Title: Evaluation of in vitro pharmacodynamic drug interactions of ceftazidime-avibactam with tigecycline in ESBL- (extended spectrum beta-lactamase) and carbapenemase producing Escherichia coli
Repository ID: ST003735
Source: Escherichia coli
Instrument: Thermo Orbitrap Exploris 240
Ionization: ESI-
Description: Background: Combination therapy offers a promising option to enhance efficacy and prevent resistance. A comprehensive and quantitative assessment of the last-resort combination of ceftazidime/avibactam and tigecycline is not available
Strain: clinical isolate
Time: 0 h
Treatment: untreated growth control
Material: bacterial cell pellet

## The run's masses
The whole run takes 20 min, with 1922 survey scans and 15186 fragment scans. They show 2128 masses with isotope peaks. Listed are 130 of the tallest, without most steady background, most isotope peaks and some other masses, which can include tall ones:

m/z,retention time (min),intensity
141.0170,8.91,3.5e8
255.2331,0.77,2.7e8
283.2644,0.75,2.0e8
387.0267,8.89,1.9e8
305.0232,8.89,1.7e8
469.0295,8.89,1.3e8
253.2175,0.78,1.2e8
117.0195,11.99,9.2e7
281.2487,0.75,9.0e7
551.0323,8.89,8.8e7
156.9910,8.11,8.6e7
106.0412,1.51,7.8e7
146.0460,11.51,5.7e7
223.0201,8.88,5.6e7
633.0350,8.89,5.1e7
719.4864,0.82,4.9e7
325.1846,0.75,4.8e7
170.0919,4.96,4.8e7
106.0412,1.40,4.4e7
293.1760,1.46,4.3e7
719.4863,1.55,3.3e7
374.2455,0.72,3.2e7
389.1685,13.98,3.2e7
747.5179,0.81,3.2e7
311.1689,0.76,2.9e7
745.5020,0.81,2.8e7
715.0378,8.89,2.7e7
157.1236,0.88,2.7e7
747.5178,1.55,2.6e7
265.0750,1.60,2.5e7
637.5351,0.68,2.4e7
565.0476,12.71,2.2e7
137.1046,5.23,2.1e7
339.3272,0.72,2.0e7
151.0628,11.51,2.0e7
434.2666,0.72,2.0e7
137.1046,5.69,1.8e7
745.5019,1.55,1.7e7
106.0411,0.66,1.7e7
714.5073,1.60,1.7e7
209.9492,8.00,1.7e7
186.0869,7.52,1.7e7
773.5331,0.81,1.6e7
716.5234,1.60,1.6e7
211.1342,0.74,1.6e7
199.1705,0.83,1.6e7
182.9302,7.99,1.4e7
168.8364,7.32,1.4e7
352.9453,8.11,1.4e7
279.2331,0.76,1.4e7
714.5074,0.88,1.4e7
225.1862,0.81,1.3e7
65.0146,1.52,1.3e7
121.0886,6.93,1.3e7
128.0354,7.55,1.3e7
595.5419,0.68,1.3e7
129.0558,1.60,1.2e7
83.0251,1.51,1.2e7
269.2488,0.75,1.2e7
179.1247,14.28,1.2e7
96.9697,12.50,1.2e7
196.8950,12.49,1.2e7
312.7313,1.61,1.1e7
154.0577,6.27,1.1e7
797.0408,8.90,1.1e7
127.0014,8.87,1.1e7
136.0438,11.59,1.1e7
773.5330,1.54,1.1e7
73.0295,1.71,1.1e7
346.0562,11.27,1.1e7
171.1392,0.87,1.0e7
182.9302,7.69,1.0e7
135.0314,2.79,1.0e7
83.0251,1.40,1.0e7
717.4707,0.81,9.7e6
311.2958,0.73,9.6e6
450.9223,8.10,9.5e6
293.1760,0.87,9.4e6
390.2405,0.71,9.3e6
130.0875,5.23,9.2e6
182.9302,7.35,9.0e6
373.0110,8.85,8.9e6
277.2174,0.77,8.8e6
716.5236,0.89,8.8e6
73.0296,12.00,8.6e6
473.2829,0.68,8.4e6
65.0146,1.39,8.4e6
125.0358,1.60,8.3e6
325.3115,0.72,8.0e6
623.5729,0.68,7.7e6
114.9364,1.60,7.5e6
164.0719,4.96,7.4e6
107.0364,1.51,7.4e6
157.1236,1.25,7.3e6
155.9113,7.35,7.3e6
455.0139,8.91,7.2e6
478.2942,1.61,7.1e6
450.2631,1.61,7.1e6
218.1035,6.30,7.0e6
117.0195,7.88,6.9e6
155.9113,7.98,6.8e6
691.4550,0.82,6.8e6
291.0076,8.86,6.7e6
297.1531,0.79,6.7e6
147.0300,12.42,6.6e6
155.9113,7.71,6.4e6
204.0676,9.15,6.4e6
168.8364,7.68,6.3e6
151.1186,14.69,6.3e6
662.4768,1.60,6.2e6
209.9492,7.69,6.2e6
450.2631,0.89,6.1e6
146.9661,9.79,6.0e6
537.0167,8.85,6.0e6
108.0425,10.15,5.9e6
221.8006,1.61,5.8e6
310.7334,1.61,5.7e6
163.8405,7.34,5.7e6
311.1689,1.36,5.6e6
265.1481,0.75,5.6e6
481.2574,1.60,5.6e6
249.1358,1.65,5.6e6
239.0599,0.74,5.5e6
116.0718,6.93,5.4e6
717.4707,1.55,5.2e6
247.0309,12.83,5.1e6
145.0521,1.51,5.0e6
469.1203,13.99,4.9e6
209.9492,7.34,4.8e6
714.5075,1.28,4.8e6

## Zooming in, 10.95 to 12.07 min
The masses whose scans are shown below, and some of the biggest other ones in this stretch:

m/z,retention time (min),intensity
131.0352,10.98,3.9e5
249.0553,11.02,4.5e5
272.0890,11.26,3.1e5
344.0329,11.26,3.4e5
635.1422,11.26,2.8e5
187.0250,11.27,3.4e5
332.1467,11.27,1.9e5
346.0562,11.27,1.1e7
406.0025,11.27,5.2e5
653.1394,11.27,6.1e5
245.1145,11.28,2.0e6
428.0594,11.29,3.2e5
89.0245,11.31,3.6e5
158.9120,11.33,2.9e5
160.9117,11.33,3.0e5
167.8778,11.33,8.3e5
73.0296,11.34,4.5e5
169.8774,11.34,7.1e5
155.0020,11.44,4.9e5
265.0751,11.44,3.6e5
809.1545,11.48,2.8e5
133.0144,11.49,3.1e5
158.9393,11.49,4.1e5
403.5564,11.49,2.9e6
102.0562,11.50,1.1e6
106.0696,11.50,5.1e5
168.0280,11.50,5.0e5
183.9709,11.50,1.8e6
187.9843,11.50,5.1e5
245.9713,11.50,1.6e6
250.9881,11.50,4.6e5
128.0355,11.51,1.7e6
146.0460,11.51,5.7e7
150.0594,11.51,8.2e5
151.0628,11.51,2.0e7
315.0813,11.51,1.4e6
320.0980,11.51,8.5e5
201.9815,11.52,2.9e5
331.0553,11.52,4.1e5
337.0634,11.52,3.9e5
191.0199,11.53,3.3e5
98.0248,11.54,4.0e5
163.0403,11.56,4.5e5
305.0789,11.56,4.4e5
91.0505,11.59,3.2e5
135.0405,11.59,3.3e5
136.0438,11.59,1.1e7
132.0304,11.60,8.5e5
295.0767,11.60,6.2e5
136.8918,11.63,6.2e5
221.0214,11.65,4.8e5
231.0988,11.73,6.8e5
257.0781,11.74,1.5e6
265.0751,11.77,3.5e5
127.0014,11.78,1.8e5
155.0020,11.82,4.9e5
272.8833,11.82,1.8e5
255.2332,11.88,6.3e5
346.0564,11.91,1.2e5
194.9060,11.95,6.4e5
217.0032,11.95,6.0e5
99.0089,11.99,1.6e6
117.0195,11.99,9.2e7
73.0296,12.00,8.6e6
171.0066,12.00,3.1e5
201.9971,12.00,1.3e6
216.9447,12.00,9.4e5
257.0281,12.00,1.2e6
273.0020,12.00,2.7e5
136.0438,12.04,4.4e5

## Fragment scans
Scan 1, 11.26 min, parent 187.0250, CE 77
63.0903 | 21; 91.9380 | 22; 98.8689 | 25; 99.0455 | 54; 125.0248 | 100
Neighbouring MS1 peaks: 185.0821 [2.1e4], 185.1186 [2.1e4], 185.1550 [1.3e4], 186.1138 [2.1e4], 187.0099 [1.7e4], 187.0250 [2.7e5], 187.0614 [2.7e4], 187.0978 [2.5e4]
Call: Composition C7H7O6-; not identified further. (p = 1.00).
Fragment ions: 99.0455: C5H7O2- loss of C2O4; 125.0248: C6H5O3- loss of CH2O3

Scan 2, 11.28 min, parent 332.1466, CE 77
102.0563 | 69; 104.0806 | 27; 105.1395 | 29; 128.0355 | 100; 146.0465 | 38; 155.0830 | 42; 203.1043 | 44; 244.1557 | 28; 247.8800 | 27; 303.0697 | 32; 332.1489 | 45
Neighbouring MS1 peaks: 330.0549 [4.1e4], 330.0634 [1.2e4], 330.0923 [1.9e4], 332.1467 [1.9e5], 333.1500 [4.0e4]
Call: Best ion formula, uncertain: C13H22N3O7-. (p = 0.51).
Ranked candidates for C13H23N3O7 [M-H]-: Val-Ser-Glu, CC(C)C(N)C(=O)NC(CO)C(=O)NC(CCC(=O)O)C(=O)O 0.20; Ser-Val-Glu, CC(C)C(NC(=O)C(N)CO)C(=O)NC(CCC(=O)O)C(=O)O 0.05; not listed 0.75
Fragment ions: 102.0563: C4H8NO2-; 128.0355: C5H6NO3-; 146.0465: C5H8NO4-; 155.0830: C7H11N2O2-; 203.1043: C8H15N2O4-; 244.1557: C12H22NO4- loss of CN2O3; 332.1489: C13H22N3O7- precursor

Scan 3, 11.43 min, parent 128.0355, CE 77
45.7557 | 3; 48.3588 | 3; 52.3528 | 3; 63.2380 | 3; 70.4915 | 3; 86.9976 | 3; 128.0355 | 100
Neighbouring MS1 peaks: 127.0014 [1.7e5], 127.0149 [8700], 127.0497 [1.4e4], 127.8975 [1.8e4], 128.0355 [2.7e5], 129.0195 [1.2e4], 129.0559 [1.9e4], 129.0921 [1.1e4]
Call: Best ion formula, uncertain: C5H6NO3-. A better scan would help confirm this.

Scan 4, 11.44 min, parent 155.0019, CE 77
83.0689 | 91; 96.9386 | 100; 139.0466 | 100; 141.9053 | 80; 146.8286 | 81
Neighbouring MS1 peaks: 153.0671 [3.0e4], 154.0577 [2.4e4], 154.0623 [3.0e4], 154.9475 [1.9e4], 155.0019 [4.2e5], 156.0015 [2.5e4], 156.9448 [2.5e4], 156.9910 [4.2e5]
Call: Best ion formula, uncertain: C3H7O5S-. A better scan would help confirm this. Much of the strong signal is not assigned to this ion.

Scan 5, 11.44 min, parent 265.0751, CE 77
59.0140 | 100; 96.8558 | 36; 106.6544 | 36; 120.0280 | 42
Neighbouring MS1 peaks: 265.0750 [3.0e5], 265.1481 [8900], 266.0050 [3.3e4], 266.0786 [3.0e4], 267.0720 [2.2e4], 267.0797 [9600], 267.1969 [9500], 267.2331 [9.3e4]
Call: Best ion formula, uncertain: C10H17O6S-. A better scan would help confirm this. Much of the strong signal is not assigned to this ion.

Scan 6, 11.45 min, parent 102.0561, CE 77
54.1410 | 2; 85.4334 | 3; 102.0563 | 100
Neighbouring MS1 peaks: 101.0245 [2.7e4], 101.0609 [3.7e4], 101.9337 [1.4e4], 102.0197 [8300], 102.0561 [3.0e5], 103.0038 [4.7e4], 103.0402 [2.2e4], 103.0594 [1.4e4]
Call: Composition C4H8NO2-; not identified further. A better scan would help confirm this.

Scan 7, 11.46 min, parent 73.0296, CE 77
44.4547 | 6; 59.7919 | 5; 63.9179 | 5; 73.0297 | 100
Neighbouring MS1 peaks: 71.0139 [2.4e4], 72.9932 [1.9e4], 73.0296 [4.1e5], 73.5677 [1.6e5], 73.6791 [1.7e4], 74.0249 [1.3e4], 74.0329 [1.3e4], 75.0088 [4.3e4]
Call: Composition C3H5O2-; not identified further. A better scan would help confirm this.

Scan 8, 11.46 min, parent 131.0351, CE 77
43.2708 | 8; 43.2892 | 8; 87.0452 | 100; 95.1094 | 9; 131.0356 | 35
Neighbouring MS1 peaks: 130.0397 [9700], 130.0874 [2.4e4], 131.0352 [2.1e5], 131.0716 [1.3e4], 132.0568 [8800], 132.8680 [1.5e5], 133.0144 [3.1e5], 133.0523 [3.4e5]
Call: Composition C5H7O4-; not identified further. A better scan would help confirm this. (p = 0.98).
Fragment ions: 87.0452: C4H7O2- loss of CO2; 131.0356: C5H7O4- precursor

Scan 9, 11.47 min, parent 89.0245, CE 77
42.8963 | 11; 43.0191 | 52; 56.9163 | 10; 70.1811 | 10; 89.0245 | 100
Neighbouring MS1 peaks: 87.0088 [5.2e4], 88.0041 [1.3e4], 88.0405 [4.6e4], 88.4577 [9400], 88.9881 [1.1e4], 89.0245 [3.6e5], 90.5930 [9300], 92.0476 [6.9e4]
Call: Composition C3H5O3-; not identified further. A better scan would help confirm this. (p = 0.98).
Fragment ions: 43.0191: C2H3O- loss of CH2O2; 89.0245: C3H5O3- precursor

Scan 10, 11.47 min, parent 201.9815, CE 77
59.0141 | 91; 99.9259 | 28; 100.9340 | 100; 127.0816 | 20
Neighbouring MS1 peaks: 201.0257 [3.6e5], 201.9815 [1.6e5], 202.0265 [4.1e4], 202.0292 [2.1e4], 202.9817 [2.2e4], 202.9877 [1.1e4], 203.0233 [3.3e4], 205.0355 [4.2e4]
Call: Likely inorganic or metal-containing ion. A better scan would help confirm this. (p = 0.78)

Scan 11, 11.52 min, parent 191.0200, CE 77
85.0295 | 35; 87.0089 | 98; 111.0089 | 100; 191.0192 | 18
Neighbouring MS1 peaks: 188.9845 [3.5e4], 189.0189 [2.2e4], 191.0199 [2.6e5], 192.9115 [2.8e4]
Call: Composition C6H7O7-; not identified further. (p = 1.00). Likely class: Carboxylic acids and derivatives.
Fragment ions: 85.0295: C4H5O2-; 87.0089: C3H3O3-; 111.0089: C5H3O3- loss of CH4O4; 191.0192: C6H7O7- precursor

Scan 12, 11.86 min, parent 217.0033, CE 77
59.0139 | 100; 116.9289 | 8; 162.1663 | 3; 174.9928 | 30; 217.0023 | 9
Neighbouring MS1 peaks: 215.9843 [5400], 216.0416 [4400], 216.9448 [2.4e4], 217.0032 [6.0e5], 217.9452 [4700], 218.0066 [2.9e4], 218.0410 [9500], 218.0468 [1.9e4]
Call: Precursor loses C2H2O to 174.9928. Candidate ion formulas, none certain: C4H11O6P2-, score 0.22.

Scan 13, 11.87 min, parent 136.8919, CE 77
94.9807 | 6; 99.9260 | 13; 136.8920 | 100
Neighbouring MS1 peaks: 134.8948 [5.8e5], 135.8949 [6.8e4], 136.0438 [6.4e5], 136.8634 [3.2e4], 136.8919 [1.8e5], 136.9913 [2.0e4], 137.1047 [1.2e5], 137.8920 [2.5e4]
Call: Likely inorganic or metal-containing ion. A better scan would help confirm this. (p = 0.68)

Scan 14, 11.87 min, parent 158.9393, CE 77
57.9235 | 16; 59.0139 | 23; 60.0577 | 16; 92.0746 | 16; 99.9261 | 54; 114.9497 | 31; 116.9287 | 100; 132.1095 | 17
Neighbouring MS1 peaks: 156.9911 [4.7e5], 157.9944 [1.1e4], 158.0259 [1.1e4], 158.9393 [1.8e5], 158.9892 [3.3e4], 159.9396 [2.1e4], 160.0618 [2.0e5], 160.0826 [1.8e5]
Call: Likely inorganic or metal-containing ion. (p = 0.80)

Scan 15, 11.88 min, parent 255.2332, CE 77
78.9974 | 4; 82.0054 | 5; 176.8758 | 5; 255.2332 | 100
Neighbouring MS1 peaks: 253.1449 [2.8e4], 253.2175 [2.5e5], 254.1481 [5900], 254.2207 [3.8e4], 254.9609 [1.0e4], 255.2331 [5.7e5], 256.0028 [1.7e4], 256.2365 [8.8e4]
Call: Best ion formula, uncertain: C16H31O2-.

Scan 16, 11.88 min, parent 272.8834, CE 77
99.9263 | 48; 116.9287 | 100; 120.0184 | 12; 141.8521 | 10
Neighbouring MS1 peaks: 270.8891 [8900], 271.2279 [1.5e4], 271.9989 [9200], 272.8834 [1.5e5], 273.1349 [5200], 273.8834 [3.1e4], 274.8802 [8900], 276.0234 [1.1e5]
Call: Likely inorganic or metal-containing ion. A better scan would help confirm this. (p = 0.78)

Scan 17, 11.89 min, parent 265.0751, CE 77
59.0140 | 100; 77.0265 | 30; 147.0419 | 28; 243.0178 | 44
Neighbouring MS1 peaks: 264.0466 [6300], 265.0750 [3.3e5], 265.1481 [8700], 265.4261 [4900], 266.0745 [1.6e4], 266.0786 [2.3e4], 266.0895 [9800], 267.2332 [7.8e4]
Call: Composition C10H17O6S-; not identified further. A better scan would help confirm this. Much of the strong signal is not assigned to this ion.

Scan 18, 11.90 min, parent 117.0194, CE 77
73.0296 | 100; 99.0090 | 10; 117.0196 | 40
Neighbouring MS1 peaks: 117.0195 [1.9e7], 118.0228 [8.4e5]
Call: Tentatively Succinic acid, O=C(O)CCC(=O)O (C4H6O4, [M-H]-). (p = 0.58).
Ranked candidates for C4H6O4 [M-H]-: Succinic acid, O=C(O)CCC(=O)O 0.58; not listed 0.42
Fragment ions: 73.0296: C3H5O2- loss of CO2; 99.0090: C4H3O3- loss of H2O; 117.0196: C4H5O4- precursor

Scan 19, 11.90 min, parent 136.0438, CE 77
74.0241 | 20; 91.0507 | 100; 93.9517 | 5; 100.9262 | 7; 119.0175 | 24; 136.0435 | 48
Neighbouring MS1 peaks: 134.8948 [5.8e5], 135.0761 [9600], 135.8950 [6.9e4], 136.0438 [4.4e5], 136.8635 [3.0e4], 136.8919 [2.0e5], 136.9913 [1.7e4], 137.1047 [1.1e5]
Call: Best ion formula, uncertain: C4H10NO2S-.

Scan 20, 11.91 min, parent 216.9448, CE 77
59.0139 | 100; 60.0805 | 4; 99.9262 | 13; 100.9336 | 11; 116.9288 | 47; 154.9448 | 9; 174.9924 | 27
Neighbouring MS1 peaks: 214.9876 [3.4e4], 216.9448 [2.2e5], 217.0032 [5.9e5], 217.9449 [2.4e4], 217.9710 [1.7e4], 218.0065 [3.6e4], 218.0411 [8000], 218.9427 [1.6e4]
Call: Likely inorganic or metal-containing ion. A better scan would help confirm this. (p = 0.78) The spectrum may be mixed.

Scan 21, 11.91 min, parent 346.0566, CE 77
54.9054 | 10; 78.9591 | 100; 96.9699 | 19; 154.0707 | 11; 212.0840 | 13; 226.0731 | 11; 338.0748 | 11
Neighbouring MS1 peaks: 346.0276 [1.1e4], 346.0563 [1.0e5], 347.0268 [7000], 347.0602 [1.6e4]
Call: C10H13N5O7P-; most likely C10H14N5O7P as [M-H]-. No structure assigned. A better scan would help confirm this. (p = 0.82).
Fragment ions: 78.9591: O3P-; 96.9699: H2O4P-

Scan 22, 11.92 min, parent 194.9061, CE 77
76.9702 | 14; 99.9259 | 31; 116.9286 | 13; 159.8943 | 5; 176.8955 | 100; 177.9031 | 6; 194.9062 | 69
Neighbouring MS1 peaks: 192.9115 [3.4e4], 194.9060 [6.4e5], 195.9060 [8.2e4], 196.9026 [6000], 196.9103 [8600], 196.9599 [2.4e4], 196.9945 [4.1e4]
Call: Likely inorganic or metal-containing ion. (p = 0.80)

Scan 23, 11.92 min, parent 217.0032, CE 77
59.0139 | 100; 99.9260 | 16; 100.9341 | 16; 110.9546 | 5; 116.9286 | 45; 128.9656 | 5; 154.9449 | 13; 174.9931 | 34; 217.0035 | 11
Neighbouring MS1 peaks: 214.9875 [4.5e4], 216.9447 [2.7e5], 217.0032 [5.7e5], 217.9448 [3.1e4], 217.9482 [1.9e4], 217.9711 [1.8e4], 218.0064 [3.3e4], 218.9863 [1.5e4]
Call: Precursor loses C2H2O to 174.9931.

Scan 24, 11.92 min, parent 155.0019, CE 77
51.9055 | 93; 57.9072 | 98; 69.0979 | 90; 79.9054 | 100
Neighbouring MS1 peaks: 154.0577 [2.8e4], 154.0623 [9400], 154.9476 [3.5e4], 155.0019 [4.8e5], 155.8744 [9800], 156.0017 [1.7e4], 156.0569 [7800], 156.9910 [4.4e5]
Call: Likely inorganic or metal-containing ion. (p = 0.65)

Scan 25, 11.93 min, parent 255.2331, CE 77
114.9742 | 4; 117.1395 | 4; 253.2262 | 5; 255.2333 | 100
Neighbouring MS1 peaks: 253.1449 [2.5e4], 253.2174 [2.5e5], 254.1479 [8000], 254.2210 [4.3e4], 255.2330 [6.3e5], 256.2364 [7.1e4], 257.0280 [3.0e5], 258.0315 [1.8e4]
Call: Best ion formula, uncertain: C16H31O2-.

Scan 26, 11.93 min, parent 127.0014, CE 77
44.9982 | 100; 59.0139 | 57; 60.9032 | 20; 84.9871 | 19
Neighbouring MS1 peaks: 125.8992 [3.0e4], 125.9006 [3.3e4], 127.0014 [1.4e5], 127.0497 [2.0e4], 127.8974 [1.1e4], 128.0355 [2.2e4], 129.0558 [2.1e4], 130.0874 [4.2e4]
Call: Likely salt cluster ion: C3H4O4Na-. A better scan would help confirm this. (p = 0.95)

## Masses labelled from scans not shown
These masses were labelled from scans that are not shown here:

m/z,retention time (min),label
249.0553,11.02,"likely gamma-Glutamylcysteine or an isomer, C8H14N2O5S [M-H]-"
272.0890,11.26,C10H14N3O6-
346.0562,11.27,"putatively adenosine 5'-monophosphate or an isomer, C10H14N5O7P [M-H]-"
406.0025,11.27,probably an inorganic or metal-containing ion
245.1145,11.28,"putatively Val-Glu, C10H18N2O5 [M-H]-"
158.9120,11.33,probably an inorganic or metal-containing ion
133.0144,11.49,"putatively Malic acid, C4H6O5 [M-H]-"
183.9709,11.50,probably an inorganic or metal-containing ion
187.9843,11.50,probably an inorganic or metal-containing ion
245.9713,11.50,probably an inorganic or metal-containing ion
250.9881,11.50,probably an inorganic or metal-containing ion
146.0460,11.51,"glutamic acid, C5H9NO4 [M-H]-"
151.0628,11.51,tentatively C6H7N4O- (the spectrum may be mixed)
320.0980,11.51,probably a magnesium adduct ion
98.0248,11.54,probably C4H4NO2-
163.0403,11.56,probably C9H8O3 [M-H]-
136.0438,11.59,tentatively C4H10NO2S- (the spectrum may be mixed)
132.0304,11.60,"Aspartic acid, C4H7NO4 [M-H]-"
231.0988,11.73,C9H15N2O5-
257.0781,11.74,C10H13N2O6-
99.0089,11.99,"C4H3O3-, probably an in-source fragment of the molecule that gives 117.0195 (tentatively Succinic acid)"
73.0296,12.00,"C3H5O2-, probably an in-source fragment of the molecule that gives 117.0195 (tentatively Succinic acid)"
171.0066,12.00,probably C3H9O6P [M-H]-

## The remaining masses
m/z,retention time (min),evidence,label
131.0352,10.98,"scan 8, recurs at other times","probably C5H7O4- (perhaps background, or a peak's tail)"
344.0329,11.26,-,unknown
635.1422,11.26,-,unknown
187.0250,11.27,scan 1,C7H7O6-
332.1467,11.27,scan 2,tentatively C13H22N3O7-
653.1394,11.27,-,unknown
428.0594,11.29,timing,probably [M-H+CH3COONa]- of the molecule that gives 346.0562 (putatively adenosine 5'-monophosphate or an isomer)
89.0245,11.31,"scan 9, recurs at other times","probably C3H5O3- (perhaps background, or a peak's tail)"
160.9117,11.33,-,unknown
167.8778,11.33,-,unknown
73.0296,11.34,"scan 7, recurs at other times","probably C3H5O2- (perhaps background, or a peak's tail)"
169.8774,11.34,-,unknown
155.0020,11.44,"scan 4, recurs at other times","tentatively C3H7O5S- (the spectrum may be mixed) (perhaps background, or a peak's tail)"
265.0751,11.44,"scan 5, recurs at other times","tentatively C10H17O6S- (the spectrum may be mixed) (perhaps background, or a peak's tail)"
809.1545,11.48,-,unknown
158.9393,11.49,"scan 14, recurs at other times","probably an inorganic or metal-containing ion (perhaps background, or a peak's tail)"
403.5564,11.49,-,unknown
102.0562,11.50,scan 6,probably C4H8NO2-
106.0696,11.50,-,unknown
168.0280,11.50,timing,probably [M+Na-2H]- of the molecule that gives 146.0460 (glutamic acid)
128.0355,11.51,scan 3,tentatively C5H6NO3-
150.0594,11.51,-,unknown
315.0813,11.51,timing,probably [2M+Na-2H]- of the molecule that gives 146.0460 (glutamic acid)
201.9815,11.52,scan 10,probably an inorganic or metal-containing ion
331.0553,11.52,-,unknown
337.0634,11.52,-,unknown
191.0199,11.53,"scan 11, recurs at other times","C6H7O7- (perhaps background, or a peak's tail)"
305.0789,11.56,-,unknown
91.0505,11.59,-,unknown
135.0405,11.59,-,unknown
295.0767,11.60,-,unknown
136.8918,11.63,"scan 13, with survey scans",probably an isotope peak of 134.8948
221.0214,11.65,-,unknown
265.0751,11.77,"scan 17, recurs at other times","probably C10H17O6S- (the spectrum may be mixed) (perhaps background, or a peak's tail)"
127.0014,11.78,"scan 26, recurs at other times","probably a salt cluster ion (perhaps background, or a peak's tail)"
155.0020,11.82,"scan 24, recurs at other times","probably an inorganic or metal-containing ion (perhaps background, or a peak's tail)"
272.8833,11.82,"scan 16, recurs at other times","probably an inorganic or metal-containing ion (perhaps background, or a peak's tail)"
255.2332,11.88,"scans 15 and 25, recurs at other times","tentatively C16H31O2- (perhaps background, or a peak's tail)"
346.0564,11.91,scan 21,probably C10H14N5O7P [M-H]-
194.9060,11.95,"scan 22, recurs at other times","probably an inorganic or metal-containing ion (perhaps background, or a peak's tail)"
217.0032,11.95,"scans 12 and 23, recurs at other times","unknown (perhaps background, or a peak's tail)"
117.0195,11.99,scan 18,"tentatively Succinic acid, C4H6O4 [M-H]-"
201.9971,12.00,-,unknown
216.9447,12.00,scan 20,probably an inorganic or metal-containing ion
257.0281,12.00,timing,probably [2M+Na-2H]- of the molecule that gives 117.0195 (tentatively Succinic acid)
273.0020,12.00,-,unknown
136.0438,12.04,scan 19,tentatively C4H10NO2S-

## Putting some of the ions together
- At 11.27 min, 2 masses probably come from one molecule, putatively adenosine 5'-monophosphate or an isomer (C10H14N5O7P): 346.0562 [M-H]- and 428.0594 [M-H+CH3COONa]-.
- At 11.51 min, 3 masses probably come from one molecule, glutamic acid (C5H9NO4): 146.0460 [M-H]-, 168.0280 [M+Na-2H]- and 315.0813 [2M+Na-2H]-.
- At 11.99 min, 4 masses probably come from one molecule, tentatively Succinic acid (C4H6O4): 117.0195 [M-H]-, 257.0281 [2M+Na-2H]-, 73.0296 fragment and 99.0089 fragment.